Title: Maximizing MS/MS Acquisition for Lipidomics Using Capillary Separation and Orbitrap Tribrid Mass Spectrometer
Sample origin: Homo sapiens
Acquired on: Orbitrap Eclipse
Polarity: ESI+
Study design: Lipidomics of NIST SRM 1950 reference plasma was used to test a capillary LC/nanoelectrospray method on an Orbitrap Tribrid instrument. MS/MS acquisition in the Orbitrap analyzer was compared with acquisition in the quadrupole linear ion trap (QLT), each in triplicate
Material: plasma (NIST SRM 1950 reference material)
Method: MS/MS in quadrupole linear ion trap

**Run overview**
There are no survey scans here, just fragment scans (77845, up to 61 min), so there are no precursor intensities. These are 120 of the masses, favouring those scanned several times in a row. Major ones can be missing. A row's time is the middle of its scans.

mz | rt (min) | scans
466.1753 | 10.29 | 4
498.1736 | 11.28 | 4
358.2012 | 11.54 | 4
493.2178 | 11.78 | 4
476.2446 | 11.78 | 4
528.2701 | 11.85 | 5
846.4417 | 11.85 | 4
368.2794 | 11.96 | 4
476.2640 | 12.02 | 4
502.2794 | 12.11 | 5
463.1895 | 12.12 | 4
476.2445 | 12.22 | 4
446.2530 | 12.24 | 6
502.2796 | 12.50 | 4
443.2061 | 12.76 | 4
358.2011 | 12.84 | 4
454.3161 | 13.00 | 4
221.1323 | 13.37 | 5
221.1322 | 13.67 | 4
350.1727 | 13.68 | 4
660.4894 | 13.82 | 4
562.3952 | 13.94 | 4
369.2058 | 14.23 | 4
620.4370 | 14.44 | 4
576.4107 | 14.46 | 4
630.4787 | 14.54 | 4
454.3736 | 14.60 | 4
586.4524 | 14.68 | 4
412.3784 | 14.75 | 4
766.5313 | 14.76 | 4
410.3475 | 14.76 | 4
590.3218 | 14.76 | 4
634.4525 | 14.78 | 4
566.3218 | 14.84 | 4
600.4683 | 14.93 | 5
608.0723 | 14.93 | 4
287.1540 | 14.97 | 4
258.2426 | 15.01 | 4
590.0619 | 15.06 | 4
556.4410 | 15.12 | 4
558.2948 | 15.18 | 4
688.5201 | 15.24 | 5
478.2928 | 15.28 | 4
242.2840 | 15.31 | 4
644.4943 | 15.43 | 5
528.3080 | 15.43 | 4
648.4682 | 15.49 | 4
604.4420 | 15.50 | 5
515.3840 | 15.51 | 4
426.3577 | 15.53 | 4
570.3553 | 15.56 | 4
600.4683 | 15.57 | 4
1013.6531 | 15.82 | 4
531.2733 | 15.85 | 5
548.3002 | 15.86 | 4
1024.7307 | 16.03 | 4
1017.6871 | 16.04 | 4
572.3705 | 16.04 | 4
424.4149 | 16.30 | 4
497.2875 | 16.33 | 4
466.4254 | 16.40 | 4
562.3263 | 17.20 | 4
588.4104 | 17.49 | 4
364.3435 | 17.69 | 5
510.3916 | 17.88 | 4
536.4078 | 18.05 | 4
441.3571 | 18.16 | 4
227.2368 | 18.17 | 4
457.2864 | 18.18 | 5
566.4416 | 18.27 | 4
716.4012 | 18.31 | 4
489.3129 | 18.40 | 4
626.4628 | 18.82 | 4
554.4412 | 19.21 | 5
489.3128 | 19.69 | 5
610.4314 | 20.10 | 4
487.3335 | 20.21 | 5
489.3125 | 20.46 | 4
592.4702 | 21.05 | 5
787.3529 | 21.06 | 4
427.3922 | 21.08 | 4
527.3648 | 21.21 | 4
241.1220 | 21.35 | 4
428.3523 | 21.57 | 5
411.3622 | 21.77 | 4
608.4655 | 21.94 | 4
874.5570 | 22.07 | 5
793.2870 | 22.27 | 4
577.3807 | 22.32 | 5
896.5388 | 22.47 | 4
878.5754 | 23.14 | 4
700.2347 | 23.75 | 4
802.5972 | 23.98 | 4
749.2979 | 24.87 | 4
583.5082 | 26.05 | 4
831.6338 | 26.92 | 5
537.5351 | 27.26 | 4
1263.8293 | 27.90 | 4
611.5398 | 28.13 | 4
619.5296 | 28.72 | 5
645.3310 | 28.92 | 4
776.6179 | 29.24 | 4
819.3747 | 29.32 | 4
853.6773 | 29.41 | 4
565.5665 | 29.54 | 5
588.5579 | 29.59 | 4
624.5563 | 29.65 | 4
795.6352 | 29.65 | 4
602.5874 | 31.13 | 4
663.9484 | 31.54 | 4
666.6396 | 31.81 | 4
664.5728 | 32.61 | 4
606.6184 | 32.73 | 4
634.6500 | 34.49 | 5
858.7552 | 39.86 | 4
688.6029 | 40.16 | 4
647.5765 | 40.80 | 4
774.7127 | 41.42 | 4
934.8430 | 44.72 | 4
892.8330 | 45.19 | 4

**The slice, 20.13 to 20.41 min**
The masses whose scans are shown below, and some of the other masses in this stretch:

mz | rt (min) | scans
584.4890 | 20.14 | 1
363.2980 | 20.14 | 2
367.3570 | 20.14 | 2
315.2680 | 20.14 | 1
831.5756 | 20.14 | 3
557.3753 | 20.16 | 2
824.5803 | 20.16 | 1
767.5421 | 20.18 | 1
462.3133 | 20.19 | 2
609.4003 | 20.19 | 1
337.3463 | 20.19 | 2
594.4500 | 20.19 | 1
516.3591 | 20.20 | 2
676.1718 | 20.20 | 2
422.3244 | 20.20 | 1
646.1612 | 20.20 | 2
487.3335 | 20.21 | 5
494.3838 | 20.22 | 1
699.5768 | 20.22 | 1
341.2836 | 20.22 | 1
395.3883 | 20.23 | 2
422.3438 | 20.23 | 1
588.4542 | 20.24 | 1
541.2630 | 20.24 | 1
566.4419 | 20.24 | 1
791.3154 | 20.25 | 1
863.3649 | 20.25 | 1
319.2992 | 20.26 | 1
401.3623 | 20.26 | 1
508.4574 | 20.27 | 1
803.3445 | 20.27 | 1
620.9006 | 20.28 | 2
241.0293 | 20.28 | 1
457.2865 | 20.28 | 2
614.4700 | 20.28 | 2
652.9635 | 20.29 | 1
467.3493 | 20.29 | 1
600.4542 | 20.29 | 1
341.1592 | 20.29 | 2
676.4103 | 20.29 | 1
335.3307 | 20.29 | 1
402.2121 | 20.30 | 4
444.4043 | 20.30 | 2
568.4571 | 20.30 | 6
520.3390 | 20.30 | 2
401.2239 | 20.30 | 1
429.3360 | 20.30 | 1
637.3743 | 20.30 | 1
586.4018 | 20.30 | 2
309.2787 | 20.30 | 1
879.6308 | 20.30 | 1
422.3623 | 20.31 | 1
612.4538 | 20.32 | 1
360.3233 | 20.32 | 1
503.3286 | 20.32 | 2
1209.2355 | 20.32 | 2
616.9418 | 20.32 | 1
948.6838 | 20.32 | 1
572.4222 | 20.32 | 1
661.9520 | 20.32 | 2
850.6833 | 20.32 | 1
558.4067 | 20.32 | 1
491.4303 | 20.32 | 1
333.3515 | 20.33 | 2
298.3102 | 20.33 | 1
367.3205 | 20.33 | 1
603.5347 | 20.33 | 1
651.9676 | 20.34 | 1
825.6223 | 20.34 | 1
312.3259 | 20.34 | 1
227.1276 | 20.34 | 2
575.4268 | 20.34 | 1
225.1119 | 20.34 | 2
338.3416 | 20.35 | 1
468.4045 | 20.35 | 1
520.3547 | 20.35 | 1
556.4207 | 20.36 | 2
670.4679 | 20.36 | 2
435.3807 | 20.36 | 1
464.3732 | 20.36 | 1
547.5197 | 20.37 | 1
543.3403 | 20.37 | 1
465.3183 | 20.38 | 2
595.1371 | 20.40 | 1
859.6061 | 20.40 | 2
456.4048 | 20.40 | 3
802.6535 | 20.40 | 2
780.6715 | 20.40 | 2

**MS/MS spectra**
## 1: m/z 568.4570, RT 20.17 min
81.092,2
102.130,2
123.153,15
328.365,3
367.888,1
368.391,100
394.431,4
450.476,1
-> Tentative composition C33H62NO6+. This scan alone may not settle the call.

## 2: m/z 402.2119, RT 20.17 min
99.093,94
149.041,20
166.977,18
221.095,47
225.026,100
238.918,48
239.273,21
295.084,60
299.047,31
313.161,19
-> Likely siloxane background ion. This scan alone may not settle the call. (p = 0.93)

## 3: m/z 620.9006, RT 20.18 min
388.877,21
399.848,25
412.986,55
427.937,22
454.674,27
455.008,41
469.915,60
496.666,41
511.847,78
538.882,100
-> Likely inorganic or metal-containing ion. (p = 0.65)

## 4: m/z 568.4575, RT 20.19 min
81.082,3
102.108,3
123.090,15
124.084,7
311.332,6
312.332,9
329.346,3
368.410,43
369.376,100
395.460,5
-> Tentative composition C33H62NO6+. This scan alone may not settle the call.

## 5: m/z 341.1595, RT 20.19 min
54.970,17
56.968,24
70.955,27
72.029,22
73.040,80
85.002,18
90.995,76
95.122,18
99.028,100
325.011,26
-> No annotation.

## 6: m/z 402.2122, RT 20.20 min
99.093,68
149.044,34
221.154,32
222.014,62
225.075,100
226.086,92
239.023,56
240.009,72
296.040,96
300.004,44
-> Likely siloxane background ion. This scan alone may not settle the call. (p = 0.93)

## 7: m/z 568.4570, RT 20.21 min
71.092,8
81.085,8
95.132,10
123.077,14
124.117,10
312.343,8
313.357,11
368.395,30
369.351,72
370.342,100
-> Tentative composition C33H62NO6+. This scan alone may not settle the call.

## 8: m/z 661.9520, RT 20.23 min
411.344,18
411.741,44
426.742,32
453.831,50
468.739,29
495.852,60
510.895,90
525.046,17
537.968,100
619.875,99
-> Likely inorganic or metal-containing ion. (p = 0.65)

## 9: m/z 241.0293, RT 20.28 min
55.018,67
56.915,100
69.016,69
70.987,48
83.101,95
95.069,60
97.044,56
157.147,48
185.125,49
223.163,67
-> No confident match or formula.

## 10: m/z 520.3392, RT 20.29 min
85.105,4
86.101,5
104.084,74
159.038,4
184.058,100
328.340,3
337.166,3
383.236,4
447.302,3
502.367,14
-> Ion formula C26H51NO7P+; adduct and structure open. This scan alone may not settle the call.

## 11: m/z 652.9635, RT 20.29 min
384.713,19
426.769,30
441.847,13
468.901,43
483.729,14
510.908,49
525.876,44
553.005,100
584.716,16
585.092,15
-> Likely inorganic or metal-containing ion. (p = 0.65)

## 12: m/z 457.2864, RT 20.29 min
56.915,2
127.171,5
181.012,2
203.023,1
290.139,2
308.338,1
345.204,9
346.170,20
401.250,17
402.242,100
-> Tentative composition C28H42O3P+. This scan alone may not settle the call. Some main peaks are unassigned, so the spectrum may be mixed.

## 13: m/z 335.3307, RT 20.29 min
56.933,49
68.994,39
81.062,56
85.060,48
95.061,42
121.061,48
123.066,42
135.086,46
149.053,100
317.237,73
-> No confident match or formula.

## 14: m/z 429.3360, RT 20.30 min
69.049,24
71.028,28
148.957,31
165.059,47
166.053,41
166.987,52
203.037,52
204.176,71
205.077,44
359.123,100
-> Unassigned.

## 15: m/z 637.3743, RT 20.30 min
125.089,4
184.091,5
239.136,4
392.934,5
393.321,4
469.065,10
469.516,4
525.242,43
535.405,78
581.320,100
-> Tentative composition C39H49N4O4+.

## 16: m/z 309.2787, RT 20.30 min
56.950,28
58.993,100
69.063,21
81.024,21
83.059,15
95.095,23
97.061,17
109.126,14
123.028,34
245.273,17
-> Tentative composition C20H37O2+. Some main peaks are unassigned, so the spectrum may be mixed.

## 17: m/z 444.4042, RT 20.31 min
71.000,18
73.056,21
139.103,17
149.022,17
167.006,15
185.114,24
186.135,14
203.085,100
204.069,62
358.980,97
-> Tentative composition C26H54NO4+. Some main peaks are unassigned, so the spectrum may be mixed.

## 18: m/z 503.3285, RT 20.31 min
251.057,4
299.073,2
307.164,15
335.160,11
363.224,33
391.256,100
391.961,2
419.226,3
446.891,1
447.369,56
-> Ion formula C30H48O4P+; adduct and structure open. This scan alone may not settle the call.

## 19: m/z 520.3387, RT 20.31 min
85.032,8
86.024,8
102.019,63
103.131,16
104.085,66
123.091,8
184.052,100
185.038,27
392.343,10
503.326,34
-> Tentative composition C26H51NO7P+. This scan alone may not settle the call. (p = 0.80).
Peak formulas, by exact mass: m/z 102.019 C3H4NO3+ | m/z 86.024 C3H4NO2+

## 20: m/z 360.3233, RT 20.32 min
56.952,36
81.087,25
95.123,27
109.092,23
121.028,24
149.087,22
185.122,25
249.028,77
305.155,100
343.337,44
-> Ion formula C22H43NNaO+; adduct and structure open. This ion alone may not settle the call. Some main peaks are unassigned, so the spectrum may be mixed.

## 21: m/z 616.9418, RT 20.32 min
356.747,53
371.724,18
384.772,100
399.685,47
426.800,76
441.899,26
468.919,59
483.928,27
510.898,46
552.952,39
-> Likely inorganic or metal-containing ion. (p = 0.65)

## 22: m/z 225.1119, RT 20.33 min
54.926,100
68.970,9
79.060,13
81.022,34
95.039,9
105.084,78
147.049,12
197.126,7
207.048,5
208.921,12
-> Ion formula C12H17O4+; adduct and structure open. This scan alone may not settle the call.

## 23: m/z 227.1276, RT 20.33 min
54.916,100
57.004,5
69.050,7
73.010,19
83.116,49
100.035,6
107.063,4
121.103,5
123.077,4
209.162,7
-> Ion formula C12H19O4+; adduct and structure open. This scan alone may not settle the call. Some main peaks are unassigned, so the spectrum may be mixed.

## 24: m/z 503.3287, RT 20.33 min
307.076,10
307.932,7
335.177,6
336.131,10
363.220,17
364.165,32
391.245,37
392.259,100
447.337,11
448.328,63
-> Ion formula C30H48O4P+; adduct and structure open. This scan alone may not settle the call. Some main peaks are unassigned, so the spectrum may be mixed.

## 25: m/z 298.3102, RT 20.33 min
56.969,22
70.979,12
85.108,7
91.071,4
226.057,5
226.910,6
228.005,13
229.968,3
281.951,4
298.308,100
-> Tentative composition C19H40NO+.

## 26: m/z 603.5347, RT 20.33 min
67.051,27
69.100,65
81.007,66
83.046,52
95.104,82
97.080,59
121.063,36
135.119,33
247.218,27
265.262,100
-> Not annotated.

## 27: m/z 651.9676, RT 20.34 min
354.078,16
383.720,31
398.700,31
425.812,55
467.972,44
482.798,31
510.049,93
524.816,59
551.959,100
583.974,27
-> Likely inorganic or metal-containing ion. (p = 0.65)

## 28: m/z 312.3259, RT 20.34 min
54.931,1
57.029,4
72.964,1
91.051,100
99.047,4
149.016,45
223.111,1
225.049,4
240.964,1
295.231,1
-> Tentative composition C20H42NO+. This scan alone may not settle the call. Some main peaks are unassigned, so the spectrum may be mixed.

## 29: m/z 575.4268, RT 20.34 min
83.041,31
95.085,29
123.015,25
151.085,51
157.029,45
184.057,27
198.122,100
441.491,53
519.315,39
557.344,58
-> Not annotated.

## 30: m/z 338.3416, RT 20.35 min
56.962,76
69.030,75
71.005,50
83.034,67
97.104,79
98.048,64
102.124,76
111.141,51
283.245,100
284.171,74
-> Ion formula C22H44NO+; adduct and structure open. This scan alone may not settle the call. Some main peaks are unassigned, so the spectrum may be mixed.

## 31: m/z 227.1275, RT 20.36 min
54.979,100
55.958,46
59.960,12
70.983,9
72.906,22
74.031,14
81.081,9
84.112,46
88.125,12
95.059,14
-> Ion formula C12H19O4+; adduct and structure open. This scan alone may not settle the call. Some main peaks are unassigned, so the spectrum may be mixed.

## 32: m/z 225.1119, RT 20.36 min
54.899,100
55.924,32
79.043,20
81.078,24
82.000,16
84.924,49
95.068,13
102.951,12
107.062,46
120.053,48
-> Ion formula C12H17O4+; adduct and structure open. This scan alone may not settle the call. Some main peaks are unassigned, so the spectrum may be mixed.

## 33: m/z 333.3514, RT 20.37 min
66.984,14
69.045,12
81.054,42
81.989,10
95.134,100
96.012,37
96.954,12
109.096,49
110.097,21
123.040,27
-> Ion formula C24H45+; adduct and structure open. This scan alone may not settle the call. Some main peaks are unassigned, so the spectrum may be mixed.

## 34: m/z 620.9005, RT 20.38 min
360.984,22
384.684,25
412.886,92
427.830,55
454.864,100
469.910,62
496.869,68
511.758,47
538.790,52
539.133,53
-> Likely inorganic or metal-containing ion. (p = 0.65)

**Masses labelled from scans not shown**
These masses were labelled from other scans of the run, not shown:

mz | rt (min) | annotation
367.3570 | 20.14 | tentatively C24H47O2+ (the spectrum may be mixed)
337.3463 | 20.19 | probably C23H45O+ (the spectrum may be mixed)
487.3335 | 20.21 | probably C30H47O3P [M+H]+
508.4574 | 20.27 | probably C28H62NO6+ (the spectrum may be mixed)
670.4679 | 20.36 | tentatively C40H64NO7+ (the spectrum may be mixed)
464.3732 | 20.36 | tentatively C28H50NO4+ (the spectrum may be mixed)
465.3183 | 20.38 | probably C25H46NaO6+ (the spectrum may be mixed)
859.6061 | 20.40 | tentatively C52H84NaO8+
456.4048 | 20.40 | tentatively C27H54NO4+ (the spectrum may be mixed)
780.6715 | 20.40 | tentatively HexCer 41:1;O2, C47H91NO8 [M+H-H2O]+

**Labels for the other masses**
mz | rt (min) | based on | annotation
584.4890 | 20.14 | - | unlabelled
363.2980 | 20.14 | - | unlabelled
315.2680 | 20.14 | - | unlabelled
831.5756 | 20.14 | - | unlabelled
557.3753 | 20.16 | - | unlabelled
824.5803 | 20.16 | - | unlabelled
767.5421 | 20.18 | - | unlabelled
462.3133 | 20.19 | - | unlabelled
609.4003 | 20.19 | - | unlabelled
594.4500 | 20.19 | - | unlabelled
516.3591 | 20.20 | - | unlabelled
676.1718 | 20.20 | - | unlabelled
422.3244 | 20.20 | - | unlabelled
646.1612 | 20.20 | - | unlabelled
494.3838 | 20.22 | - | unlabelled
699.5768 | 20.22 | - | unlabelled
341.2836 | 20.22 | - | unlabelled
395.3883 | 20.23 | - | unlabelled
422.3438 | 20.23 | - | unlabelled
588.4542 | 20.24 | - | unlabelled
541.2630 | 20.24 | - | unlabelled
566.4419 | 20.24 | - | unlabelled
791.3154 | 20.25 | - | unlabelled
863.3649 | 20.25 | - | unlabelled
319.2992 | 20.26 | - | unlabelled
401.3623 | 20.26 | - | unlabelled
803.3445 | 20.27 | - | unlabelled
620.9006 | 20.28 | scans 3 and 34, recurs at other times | probably an inorganic or metal-containing ion (perhaps background, or a peak's tail)
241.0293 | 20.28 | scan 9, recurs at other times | unlabelled (perhaps background, or a peak's tail)
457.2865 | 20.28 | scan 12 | tentatively C28H42O3P+ (the spectrum may be mixed)
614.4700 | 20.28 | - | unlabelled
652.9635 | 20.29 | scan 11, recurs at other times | probably an inorganic or metal-containing ion (perhaps background, or a peak's tail)
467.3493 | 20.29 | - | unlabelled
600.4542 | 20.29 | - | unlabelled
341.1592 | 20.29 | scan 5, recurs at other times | unlabelled (perhaps background, or a peak's tail)
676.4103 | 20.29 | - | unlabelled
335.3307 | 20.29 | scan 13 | unlabelled
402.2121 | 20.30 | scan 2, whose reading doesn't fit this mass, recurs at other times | unlabelled (perhaps background, or a peak's tail)
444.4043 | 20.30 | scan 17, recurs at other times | tentatively C26H54NO4+ (the spectrum may be mixed) (perhaps background, or a peak's tail)
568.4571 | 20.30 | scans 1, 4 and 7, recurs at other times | tentatively C33H62NO6+ (perhaps background, or a peak's tail)
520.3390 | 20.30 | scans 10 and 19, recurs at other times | probably C26H51NO7P+ (perhaps background, or a peak's tail)
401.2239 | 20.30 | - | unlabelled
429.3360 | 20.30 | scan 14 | unlabelled
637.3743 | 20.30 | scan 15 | tentatively C39H49N4O4+
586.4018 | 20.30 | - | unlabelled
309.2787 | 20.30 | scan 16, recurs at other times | tentatively C20H37O2+ (the spectrum may be mixed) (perhaps background, or a peak's tail)
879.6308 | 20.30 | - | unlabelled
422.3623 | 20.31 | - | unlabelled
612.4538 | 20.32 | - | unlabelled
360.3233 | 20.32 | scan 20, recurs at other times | probably C22H43NNaO+ (the spectrum may be mixed) (perhaps background, or a peak's tail)
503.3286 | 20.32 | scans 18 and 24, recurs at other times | probably C30H48O4P+ (perhaps background, or a peak's tail)
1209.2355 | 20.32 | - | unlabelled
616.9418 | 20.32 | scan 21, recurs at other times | probably an inorganic or metal-containing ion (perhaps background, or a peak's tail)
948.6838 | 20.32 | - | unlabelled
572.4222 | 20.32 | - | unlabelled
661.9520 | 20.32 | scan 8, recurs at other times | probably an inorganic or metal-containing ion (perhaps background, or a peak's tail)
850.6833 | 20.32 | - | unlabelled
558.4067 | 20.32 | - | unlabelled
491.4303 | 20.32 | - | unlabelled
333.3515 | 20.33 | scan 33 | probably C24H45+ (the spectrum may be mixed)
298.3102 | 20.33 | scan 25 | tentatively C19H40NO+
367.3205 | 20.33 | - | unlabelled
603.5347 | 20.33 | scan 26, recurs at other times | unlabelled (perhaps background, or a peak's tail)
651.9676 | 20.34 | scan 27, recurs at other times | probably an inorganic or metal-containing ion (perhaps background, or a peak's tail)
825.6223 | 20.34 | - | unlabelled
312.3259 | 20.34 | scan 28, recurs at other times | tentatively C20H42NO+ (the spectrum may be mixed) (perhaps background, or a peak's tail)
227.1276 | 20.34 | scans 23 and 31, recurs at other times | probably C12H19O4+ (the spectrum may be mixed) (perhaps background, or a peak's tail)
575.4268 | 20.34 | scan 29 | unlabelled
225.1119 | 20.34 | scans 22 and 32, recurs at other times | probably C12H17O4+ (perhaps background, or a peak's tail)
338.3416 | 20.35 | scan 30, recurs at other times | probably C22H44NO+ (the spectrum may be mixed) (perhaps background, or a peak's tail)
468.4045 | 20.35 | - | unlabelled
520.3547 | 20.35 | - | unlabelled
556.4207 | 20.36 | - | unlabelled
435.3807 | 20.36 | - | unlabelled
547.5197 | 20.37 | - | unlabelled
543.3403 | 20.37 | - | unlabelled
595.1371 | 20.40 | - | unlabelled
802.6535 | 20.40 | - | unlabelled